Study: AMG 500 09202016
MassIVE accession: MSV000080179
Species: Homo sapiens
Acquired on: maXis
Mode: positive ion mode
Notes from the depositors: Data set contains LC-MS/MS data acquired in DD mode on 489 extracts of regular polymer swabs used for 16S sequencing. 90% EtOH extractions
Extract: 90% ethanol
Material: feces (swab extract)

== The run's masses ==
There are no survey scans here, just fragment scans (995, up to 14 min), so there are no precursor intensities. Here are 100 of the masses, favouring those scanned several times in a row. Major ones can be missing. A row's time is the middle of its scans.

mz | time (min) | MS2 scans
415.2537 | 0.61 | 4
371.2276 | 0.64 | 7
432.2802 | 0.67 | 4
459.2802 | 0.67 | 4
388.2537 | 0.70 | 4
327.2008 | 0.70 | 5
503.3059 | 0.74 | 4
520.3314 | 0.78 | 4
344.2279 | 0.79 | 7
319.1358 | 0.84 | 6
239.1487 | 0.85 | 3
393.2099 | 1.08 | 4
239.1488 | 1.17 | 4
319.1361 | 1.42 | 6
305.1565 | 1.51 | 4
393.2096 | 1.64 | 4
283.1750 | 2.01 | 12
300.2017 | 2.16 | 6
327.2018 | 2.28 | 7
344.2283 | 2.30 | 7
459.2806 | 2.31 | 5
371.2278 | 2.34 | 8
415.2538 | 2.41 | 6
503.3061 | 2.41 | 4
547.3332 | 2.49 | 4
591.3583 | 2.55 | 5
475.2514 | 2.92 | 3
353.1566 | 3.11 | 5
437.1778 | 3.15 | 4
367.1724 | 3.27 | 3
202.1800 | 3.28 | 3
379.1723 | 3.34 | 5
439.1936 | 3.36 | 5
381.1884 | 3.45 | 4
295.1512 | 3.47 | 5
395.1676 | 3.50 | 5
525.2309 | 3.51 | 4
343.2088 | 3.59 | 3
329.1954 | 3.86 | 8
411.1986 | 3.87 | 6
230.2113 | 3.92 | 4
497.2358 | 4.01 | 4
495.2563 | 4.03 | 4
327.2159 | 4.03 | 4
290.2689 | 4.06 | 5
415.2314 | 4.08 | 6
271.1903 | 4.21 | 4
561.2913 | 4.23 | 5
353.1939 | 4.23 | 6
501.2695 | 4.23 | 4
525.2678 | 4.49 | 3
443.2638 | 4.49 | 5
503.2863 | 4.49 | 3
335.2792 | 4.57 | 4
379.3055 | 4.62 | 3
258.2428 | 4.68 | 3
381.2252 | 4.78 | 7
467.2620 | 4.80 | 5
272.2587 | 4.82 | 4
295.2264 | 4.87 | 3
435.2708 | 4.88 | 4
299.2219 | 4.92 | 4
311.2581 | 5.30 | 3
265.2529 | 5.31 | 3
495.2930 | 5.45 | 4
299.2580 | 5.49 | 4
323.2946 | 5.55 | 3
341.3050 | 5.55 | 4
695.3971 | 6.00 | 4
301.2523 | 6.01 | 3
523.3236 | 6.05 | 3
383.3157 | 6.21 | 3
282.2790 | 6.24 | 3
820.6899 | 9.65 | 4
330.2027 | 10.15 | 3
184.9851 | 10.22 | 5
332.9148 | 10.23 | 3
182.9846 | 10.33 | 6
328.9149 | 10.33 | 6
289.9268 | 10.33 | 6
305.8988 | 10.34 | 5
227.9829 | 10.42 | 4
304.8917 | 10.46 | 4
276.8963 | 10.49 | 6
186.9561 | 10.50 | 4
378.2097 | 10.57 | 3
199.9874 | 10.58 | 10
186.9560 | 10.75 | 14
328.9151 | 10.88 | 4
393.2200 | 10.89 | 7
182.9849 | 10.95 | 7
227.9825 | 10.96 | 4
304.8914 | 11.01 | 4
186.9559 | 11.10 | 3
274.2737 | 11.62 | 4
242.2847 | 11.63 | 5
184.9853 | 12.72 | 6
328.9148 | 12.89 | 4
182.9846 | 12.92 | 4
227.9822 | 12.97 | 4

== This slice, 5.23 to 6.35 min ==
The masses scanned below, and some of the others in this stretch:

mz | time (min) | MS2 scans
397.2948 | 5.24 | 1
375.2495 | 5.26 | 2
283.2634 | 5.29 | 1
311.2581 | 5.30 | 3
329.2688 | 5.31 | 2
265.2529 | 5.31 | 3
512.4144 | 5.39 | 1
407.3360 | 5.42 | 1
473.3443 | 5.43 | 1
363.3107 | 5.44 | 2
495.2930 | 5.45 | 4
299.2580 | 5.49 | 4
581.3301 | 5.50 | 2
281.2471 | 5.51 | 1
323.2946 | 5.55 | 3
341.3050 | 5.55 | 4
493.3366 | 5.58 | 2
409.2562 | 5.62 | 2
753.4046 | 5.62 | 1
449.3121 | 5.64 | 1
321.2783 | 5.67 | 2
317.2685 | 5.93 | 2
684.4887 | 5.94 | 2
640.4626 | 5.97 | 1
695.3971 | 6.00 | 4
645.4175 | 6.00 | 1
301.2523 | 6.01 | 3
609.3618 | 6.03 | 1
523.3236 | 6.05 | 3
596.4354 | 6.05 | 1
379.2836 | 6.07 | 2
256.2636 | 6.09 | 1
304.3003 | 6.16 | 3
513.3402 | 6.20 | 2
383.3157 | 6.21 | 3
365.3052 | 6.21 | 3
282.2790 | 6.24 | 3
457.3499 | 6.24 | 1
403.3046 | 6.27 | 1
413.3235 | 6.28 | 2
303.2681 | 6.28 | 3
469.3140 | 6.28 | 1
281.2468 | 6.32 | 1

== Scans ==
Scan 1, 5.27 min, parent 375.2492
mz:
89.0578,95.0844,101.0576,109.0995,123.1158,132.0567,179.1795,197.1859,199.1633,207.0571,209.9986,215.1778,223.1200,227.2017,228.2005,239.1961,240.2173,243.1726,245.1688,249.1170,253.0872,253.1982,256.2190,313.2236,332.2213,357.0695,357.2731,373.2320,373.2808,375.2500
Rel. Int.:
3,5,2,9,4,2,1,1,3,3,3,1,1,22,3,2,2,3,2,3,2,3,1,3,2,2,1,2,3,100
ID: Fragments with one fitting formula: 123.1158 C9H15+, 95.0844 C7H11+. Formula: undetermined. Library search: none.

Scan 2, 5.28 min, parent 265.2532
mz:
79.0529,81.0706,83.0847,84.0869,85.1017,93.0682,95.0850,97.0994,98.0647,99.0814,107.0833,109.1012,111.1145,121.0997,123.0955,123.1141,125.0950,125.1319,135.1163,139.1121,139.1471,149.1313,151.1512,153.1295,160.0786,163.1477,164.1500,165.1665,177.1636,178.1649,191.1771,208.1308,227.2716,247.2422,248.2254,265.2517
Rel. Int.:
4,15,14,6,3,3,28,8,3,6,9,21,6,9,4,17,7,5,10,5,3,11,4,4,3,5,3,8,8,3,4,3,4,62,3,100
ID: The ion is C18H33O+. Likely class: Fatty Acyls.
Fragment ions:
  265.2517: precursor
  191.1771: C14H23+
  177.1636: C13H21+
  163.1477: C12H19+
  149.1313: C11H17+
  139.1471: C10H19+
  135.1163: C10H15+
  125.1319: C9H17+
  125.0950: C8H13O+
  121.0997: C9H13+
  109.1012: C8H13+
  97.0994: C7H13+
  95.0850: C7H11+
  93.0682: C7H9+
  85.1017: C6H13+
  83.0847: C6H11+
  79.0529: C6H7+

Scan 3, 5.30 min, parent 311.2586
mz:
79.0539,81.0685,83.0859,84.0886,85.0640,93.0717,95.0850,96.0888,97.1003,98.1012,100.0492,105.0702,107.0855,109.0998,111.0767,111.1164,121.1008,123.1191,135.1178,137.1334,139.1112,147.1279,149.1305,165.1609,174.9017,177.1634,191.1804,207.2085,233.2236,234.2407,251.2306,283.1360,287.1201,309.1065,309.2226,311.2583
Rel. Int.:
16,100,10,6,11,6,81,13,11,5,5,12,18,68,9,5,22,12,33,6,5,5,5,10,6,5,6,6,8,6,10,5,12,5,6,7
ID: The ion is C19H35O3+. Likely class: Fatty Acyls.
Fragment ions:
  311.2583: precursor
  233.2236: C17H29+
  207.2085: C15H27+
  177.1634: C13H21+
  149.1305: C11H17+
  139.1112: C9H15O+
  121.1008: C9H13+
  111.1164: C8H15+
  109.0998: C8H13+
  107.0855: C8H11+
  105.0702: C8H9+
  97.1003: C7H13+
  95.0850: C7H11+
  85.0640: C5H9O+
  83.0859: C6H11+
  81.0685: C6H9+
  79.0539: C6H7+

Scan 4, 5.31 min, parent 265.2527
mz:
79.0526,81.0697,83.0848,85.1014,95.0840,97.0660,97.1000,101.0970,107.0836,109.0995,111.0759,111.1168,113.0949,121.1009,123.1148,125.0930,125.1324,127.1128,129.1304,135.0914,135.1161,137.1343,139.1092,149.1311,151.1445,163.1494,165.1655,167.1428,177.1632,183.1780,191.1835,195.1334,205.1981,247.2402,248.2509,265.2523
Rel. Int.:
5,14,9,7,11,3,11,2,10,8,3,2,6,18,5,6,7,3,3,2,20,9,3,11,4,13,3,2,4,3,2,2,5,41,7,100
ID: The ion is C18H33O+. Likely class: Fatty Acyls.
Fragment ions:
  265.2523: precursor
  247.2402: C18H31+
  177.1632: C13H21+
  167.1428: C11H19O+
  149.1311: C11H17+
  135.1161: C10H15+
  125.1324: C9H17+
  121.1009: C9H13+
  113.0949: C7H13O+
  111.1168: C8H15+
  109.0995: C8H13+
  97.1000: C7H13+
  95.0840: C7H11+
  85.1014: C6H13+
  83.0848: C6H11+
  81.0697: C6H9+
  79.0526: C6H7+

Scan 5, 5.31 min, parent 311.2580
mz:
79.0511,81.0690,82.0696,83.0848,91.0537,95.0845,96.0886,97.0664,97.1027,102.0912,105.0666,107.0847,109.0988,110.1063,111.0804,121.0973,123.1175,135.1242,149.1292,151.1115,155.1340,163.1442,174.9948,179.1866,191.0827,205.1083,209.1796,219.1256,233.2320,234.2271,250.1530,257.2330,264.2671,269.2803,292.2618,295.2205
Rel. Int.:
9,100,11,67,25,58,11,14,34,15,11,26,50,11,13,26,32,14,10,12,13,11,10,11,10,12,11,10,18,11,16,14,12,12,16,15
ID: The ion is C19H35O3+. Some main peaks are unassigned, so the spectrum may be mixed.

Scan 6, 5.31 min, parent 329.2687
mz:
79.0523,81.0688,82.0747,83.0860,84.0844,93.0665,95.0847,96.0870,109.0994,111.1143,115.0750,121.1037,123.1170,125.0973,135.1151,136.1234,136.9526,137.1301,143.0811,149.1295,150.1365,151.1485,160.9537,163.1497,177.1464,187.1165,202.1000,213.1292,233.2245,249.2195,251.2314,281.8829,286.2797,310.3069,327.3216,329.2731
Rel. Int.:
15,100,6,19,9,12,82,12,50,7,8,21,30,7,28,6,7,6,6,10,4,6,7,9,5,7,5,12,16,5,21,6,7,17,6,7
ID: Tentatively Avocadene 1-acetate, C=CCCCCCCCCCCCC(O)CC(O)COC(C)=O or a related isomer (C19H36O4, [M+H]+). Likely class: Fatty Acyls.
Fragment ions:
  249.2195: C17H29O+
  233.2245: C17H29+
  177.1464: C9H21O3+
  135.1151: C10H15+
  123.1170: C9H15+
  115.0750: C6H11O2+
  109.0994: C8H13+
  95.0847: C7H11+
  83.0860: C6H11+
  81.0688: C6H9+

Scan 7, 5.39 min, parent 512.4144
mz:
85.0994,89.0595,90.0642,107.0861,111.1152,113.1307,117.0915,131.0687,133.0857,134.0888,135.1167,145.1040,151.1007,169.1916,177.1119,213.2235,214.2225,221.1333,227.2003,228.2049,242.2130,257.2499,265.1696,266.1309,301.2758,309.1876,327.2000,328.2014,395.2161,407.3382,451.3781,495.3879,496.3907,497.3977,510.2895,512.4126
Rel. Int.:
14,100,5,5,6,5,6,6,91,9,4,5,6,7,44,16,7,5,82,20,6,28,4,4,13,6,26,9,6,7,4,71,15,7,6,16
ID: Tentatively Dodecylheptaglycol, CCCCCCCCCCCCOCCOCCOCCOCCOCCOCCOCCO or a related isomer (C26H54O8, [M+NH4]+). Likely class: Organooxygen compounds.
Fragment ions:
  512.4126: precursor
  495.3879: C26H55O8+
  327.2000: C14H31O8+
  227.2003: C14H27O2+
  177.1119: C8H17O4+
  135.1167: C10H15+
  133.0857: C6H13O3+
  131.0687: C6H11O3+
  113.1307: C8H17+
  111.1152: C8H15+
  89.0595: C4H9O2+
  85.0994: C6H13+

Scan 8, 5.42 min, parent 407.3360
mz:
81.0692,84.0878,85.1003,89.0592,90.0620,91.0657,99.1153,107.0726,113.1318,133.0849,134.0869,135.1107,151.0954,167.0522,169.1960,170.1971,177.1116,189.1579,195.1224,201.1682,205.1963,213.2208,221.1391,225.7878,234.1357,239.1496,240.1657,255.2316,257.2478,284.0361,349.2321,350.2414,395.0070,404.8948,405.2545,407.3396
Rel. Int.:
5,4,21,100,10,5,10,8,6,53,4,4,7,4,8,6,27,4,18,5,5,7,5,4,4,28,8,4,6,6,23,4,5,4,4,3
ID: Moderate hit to Laureth-5, CCCCCCCCCCCCOCCOCCOCCOCCOCCO; C22H46O6 as [M+H]+. The formula is firmer than the structure. Chain isomers are possible. Belongs to Organooxygen compounds.
Fragment ions:
  195.1224: C8H19O5+
  151.0954: C6H15O4+
  113.1318: C8H17+
  99.1153: C7H15+
  85.1003: C6H13+

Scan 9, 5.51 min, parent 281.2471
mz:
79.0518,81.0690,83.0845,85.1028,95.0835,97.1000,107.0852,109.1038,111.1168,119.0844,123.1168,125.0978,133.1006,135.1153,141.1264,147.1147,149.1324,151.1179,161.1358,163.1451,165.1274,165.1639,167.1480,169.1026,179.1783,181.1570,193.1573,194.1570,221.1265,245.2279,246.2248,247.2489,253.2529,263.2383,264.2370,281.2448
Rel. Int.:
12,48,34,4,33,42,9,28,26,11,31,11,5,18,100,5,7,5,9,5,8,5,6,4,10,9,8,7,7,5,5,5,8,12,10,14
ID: The ion is C18H33O2+.
Fragment ions:
  281.2448: precursor
  193.1573: C13H21O+
  181.1570: C12H21O+
  179.1783: C13H23+
  165.1274: C11H17O+
  149.1324: C11H17+
  147.1147: C11H15+
  141.1264: C9H17O+
  135.1153: C10H15+
  133.1006: C10H13+
  123.1168: C9H15+
  119.0844: C9H11+
  111.1168: C8H15+
  107.0852: C8H11+
  97.1000: C7H13+
  83.0845: C6H11+
  81.0690: C6H9+

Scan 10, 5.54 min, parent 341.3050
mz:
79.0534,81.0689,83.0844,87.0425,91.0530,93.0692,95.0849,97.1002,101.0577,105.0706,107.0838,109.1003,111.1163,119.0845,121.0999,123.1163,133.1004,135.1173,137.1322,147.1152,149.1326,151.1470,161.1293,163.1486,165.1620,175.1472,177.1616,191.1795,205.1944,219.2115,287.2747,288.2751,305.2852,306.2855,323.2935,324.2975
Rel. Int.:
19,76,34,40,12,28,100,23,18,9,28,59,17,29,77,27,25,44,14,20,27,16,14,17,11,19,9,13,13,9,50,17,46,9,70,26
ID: Ion C21H41O3+, likely [M+H]+ of C21H40O3; structure open.
Fragment ions:
  323.2935: C21H39O2+
  177.1616: C13H21+
  175.1472: C13H19+
  165.1620: C12H21+
  151.1470: C11H19+
  149.1326: C11H17+
  147.1152: C11H15+
  137.1322: C10H17+
  133.1004: C10H13+
  123.1163: C9H15+
  121.0999: C9H13+
  119.0845: C9H11+
  111.1163: C8H15+
  109.1003: C8H13+
  107.0838: C8H11+
  97.1002: C7H13+
  95.0849: C7H11+
  93.0692: C7H9+
  91.0530: C7H7+
  87.0425: C4H7O2+
  83.0844: C6H11+
  81.0689: C6H9+
  79.0534: C6H7+
Structure candidates for C21H40O3 [M+H]+, most likely first:
  henicosa-12,15-diene-1,2,4-triol, CCCCCC=CCC=CCCCCCCCC(O)CC(O)CO (27%)
  henicosa-12,15-diene-1,2,3-triol, CCCCCC=CCC=CCCCCCCCCC(O)C(O)CO (5%)
  none of these (68%)

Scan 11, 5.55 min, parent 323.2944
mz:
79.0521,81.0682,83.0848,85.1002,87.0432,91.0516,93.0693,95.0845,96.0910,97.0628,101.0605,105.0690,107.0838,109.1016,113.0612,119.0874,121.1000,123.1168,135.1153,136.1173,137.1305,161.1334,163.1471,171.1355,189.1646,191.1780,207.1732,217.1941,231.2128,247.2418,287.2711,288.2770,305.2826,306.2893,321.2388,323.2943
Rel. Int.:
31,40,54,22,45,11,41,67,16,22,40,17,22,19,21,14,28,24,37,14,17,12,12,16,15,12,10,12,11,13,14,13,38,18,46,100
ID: Comes out with scan 10, and the two masses fit one molecule, C21H40O3, as [M+H]+ there and [M+H-H2O]+ here. So this ion is probably C21H39O2+.
Fragment ions:
  323.2943: precursor
  305.2826: C21H37O+
  287.2711: C21H35+
  247.2418: C18H31+
  207.1732: C14H23O+
  191.1780: C14H23+
  163.1471: C12H19+
  137.1305: C10H17+
  135.1153: C10H15+
  123.1168: C9H15+
  121.1000: C9H13+
  109.1016: C8H13+
  107.0838: C8H11+
  105.0690: C8H9+
  95.0845: C7H11+
  93.0693: C7H9+
  87.0432: C4H7O2+
  85.1002: C6H13+
  83.0848: C6H11+
  81.0682: C6H9+

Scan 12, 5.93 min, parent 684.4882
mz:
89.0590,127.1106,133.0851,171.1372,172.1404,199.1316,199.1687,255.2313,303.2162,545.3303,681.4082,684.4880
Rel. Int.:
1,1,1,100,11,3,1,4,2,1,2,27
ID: Ion C34H70NO12+, likely [M+NH4]+ of C34H66O12; structure open.
Fragment ions:
  684.4880: precursor
  171.1372: C10H19O2+
Structure candidates for C34H66O12 [M+NH4]+, most likely first:
  CCCCCCCC(=O)OCCOCCOCCOCCOCCOCCOCCOCCOCCOC(=O)CCCCCCC (46%)
  CCCCC(CC)C(=O)OCCOCCOCCOCCOCCOCCOCCOCCOCCOC(=O)C(CC)CCCC (9%)
  CCCCCCCC(=O)OCCOCCOCCOCCOCCOCCOCCOCCOCCOC(=O)C(CC)CCCC (4%)
  none of these (41%)

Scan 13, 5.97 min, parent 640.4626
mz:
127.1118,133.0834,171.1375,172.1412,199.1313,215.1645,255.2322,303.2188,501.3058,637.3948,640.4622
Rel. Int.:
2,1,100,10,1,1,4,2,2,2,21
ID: Ion C32H66NO11+, likely [M+NH4]+ of C32H62O11; structure open. Likely class: Fatty Acyls.
Fragment ions:
  640.4622: precursor
  171.1375: C10H19O2+
Structure candidates for C32H62O11 [M+NH4]+, most likely first:
  CCCCCCCC(=O)OCCOCCOCCOCCOCCOCCOCCOCCOC(=O)CCCCCCC (49%)
  CCCCCCCC(=O)OCCOCCOCCOCCOCCOCCOCCOCCOC(=O)C(CC)CCCC (5%)
  none of these (46%)

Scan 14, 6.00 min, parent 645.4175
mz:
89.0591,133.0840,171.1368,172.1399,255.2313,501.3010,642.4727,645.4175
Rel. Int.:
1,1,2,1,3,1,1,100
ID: Comes out with scan 13, and together they fit one molecule, C32H62O11, as [M+NH4]+ there and [M+Na]+ here. Tentatively CCCCCCCC(=O)OCCOCCOCCOCCOCCOCCOCCOCCOC(=O)CCCCCCC or a related isomer (C32H62O11, [M+Na]+). Likely class: Fatty Acyls.
Fragment ions:
  645.4175: precursor
  501.3010: C24H46NaO9+
  255.2313: C16H31O2+
  171.1368: C10H19O2+
  133.0840: C6H13O3+
  89.0591: C4H9O2+
Structure candidates for C32H62O11 [M+Na]+, most likely first:
  CCCCCCCC(=O)OCCOCCOCCOCCOCCOCCOCCOCCOC(=O)CCCCCCC (30%)
  CCCCC(CC)C(=O)OCCOCCOCCOCCOCCOCCOCCOCCOC(=O)C(CC)CCCC (25%)
  CCCCCCCC(=O)OCCOCCOCCOCCOCCOCCOCCOCCOC(=O)C(CC)CCCC (7%)
  none of these (38%)

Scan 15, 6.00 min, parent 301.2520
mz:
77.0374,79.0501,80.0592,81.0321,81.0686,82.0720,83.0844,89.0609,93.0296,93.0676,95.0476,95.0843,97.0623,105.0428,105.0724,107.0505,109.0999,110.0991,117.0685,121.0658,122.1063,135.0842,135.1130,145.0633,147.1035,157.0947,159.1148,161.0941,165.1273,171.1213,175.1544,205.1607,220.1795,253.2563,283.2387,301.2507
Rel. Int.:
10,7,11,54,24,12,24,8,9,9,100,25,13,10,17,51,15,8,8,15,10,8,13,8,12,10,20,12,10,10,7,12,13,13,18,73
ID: The ion is C21H33O+.
Fragment ions:
  301.2507: precursor
  283.2387: C21H31+
  220.1795: C15H24O+•
  165.1273: C11H17O+
  161.0941: C11H13O+
  159.1148: C12H15+
  145.0633: C10H9O+
  117.0685: C9H9+
  109.0999: C8H13+
  95.0843: C7H11+
  95.0476: C6H7O+
  83.0844: C6H11+
  81.0686: C6H9+
  81.0321: C5H5O+
  77.0374: C6H5+

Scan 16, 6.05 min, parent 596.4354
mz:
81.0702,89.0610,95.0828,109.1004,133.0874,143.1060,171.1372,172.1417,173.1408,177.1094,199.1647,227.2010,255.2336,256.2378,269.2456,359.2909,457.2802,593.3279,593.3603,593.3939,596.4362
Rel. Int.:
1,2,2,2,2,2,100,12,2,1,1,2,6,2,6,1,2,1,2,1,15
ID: Tentatively CCCCCCCC(=O)OCCOCCOCCOCCOCCOCCOCCOC(=O)CCCCCCC (C30H58O10, [M+NH4]+).
Fragment ions:
  269.2456: C17H33O2+
  171.1372: C10H19O2+
Structure candidates for C30H58O10 [M+NH4]+, most likely first:
  CCCCCCCC(=O)OCCOCCOCCOCCOCCOCCOCCOC(=O)CCCCCCC (51%)
  CCCCCCCCCC(=O)OCCOCCOCCOCCOCCOCCOCCOC(=O)CCCCC (22%)
  CCCCCCCC(=O)OCCOCCOCCOCCOCCOCCOCCOC(=O)C(CC)CCCC (4%)
  none of these (23%)

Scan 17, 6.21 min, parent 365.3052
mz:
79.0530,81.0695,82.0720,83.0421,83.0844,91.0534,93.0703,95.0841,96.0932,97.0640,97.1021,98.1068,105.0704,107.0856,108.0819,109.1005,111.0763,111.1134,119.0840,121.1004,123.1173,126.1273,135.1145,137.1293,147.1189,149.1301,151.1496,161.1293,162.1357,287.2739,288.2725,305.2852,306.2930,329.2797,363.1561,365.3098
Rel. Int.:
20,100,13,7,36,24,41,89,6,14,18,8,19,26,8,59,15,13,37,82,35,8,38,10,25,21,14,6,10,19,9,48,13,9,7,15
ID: The ion is C23H41O3+.
Fragment ions:
  329.2797: C23H37O+
  121.1004: C9H13+
  119.0840: C9H11+
  109.1005: C8H13+
  107.0856: C8H11+
  97.0640: C6H9O+
  95.0841: C7H11+
  93.0703: C7H9+
  91.0534: C7H7+
  83.0844: C6H11+
  81.0695: C6H9+
  79.0530: C6H7+

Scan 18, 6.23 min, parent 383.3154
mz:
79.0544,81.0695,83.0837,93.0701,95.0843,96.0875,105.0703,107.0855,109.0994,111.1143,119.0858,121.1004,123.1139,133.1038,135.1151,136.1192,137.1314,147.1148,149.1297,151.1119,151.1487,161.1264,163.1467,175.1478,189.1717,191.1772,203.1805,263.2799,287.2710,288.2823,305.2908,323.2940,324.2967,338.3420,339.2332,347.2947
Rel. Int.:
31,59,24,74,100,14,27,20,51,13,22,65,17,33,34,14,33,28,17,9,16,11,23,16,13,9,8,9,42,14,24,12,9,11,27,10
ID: Ion C23H43O4+, likely [M+H]+ of C23H42O4; structure open.
Fragment ions:
  347.2947: C23H39O2+
  323.2940: C21H39O2+
  287.2710: C21H35+
  191.1772: C14H23+
  175.1478: C13H19+
  163.1467: C12H19+
  151.1119: C10H15O+
  147.1148: C11H15+
  137.1314: C10H17+
  135.1151: C10H15+
  121.1004: C9H13+
  119.0858: C9H11+
  109.0994: C8H13+
  107.0855: C8H11+
  105.0703: C8H9+
  95.0843: C7H11+
  93.0701: C7H9+
  81.0695: C6H9+
  79.0544: C6H7+

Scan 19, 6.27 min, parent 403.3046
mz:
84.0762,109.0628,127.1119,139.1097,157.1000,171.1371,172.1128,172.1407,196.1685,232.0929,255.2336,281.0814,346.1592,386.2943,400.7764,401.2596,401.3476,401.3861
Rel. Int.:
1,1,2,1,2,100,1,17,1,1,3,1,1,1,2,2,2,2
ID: Tentatively Triethylene glycol bis(2-ethylhexanoate), CCCCC(CC)C(=O)OCCOCCOCCOC(=O)C(CC)CCCC or a related isomer (C22H42O6, [M+H]+). A better scan would help confirm this.
Fragment ions:
  171.1371: C10H19O2+
Structure candidates for C22H42O6 [M+H]+, most likely first:
  Triethylene glycol bis(2-ethylhexanoate), CCCCC(CC)C(=O)OCCOCCOCCOC(=O)C(CC)CCCC (45%)
  CCCCC(CC)C(=O)OC(C)OCCOC(C)OC(=O)C(CC)CCCC (4%)
  CCCC(CCC)C(=O)OCCOCCOCCOC(=O)C(CCC)CCC (in silico) (3%)
  none of these (48%)

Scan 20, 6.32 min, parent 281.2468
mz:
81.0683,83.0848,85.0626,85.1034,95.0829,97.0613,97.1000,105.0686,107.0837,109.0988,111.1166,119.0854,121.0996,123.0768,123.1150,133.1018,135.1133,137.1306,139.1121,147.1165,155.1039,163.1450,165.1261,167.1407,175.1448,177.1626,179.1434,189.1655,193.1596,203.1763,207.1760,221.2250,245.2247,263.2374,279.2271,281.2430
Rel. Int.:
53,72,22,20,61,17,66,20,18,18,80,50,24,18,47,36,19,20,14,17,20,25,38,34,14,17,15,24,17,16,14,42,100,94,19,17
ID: The ion is C18H33O2+. Likely class: Fatty Acyls.
Fragment ions:
  281.2430: precursor
  245.2247: C18H29+
  221.2250: C16H29+
  177.1626: C13H21+
  167.1407: C11H19O+
  165.1261: C11H17O+
  147.1165: C11H15+
  137.1306: C10H17+
  123.1150: C9H15+
  121.0996: C9H13+
  119.0854: C9H11+
  111.1166: C8H15+
  107.0837: C8H11+
  105.0686: C8H9+
  97.1000: C7H13+
  83.0848: C6H11+
  81.0683: C6H9+

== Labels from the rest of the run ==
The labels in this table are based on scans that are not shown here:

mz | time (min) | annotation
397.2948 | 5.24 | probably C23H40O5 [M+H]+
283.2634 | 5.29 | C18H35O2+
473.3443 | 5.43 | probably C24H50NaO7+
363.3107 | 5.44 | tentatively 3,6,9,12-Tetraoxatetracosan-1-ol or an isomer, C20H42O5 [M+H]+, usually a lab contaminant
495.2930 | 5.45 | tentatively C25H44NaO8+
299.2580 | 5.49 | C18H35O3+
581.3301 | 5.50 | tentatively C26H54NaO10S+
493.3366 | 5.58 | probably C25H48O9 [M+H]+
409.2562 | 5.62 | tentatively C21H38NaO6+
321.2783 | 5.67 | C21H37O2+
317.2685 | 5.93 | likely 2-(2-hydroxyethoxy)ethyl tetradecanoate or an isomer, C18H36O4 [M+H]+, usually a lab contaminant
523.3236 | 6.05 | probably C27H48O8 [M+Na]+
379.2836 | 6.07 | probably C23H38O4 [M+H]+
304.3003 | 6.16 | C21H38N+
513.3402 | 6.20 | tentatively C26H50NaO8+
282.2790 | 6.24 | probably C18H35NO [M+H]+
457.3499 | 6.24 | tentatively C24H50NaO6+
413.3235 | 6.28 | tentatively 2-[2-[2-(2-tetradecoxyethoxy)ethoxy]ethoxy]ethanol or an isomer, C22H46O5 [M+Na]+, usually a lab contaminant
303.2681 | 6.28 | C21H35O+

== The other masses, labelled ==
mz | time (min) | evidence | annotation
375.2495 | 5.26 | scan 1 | not assigned
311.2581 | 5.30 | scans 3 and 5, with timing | probably [M+H-H2O]+ of the molecule that gives 329.2688 (tentatively Avocadene 1-acetate or an isomer)
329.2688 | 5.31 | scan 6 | tentatively Avocadene 1-acetate or an isomer, C19H36O4 [M+H]+
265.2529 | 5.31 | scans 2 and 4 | C18H33O+
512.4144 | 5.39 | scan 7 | tentatively Dodecylheptaglycol or an isomer, C26H54O8 [M+NH4]+, usually a lab contaminant
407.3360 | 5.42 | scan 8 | tentatively Laureth-5 or an isomer, C22H46O6 [M+H]+, usually a lab contaminant
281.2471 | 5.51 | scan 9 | C18H33O2+
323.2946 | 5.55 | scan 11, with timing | probably [M+H-H2O]+ of the molecule that gives 341.3050 (C21H40O3)
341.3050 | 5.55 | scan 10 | probably C21H40O3 [M+H]+
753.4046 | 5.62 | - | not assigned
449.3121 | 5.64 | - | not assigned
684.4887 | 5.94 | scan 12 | probably C34H66O12 [M+NH4]+
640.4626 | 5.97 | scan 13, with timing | probably [M+NH4]+ of the molecule that gives 645.4175 (C32H62O11), usually a lab contaminant
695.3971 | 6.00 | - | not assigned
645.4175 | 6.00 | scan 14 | tentatively CCCCCCCC(=O)OCCOCCOCCOCCOCCOCCOCCOCCOC(=O)CCCCCCC or an isomer, C32H62O11 [M+Na]+, usually a lab contaminant
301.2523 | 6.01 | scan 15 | C21H33O+
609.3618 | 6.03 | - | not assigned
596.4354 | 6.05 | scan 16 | tentatively CCCCCCCC(=O)OCCOCCOCCOCCOCCOCCOCCOC(=O)CCCCCCC, C30H58O10 [M+NH4]+, usually a lab contaminant
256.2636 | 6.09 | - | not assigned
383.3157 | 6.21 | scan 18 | probably C23H42O4 [M+H]+
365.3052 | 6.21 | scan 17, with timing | probably [M+H-H2O]+ of the molecule that gives 383.3157 (C23H42O4)
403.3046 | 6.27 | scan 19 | tentatively Triethylene glycol bis(2-ethylhexanoate) or an isomer, C22H42O6 [M+H]+, usually a lab contaminant
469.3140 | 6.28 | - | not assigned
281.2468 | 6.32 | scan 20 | C18H33O2+

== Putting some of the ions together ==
- At 5.31 min, 2 masses probably come from one molecule, tentatively Avocadene 1-acetate or an isomer (C19H36O4): 329.2688 [M+H]+ and 311.2581 [M+H-H2O]+.
- At 5.55 min, 2 masses probably come from one molecule, C21H40O3: 341.3050 [M+H]+ and 323.2946 [M+H-H2O]+.
- At 6.00 min, 2 masses probably come from one molecule, tentatively CCCCCCCC(=O)OCCOCCOCCOCCOCCOCCOCCOCCOC(=O)CCCCCCC or an isomer (C32H62O11), usually a lab contaminant: 645.4175 [M+Na]+ and 640.4626 [M+NH4]+.
- At 6.21 min, 2 masses probably come from one molecule, C23H42O4: 383.3157 [M+H]+ and 365.3052 [M+H-H2O]+.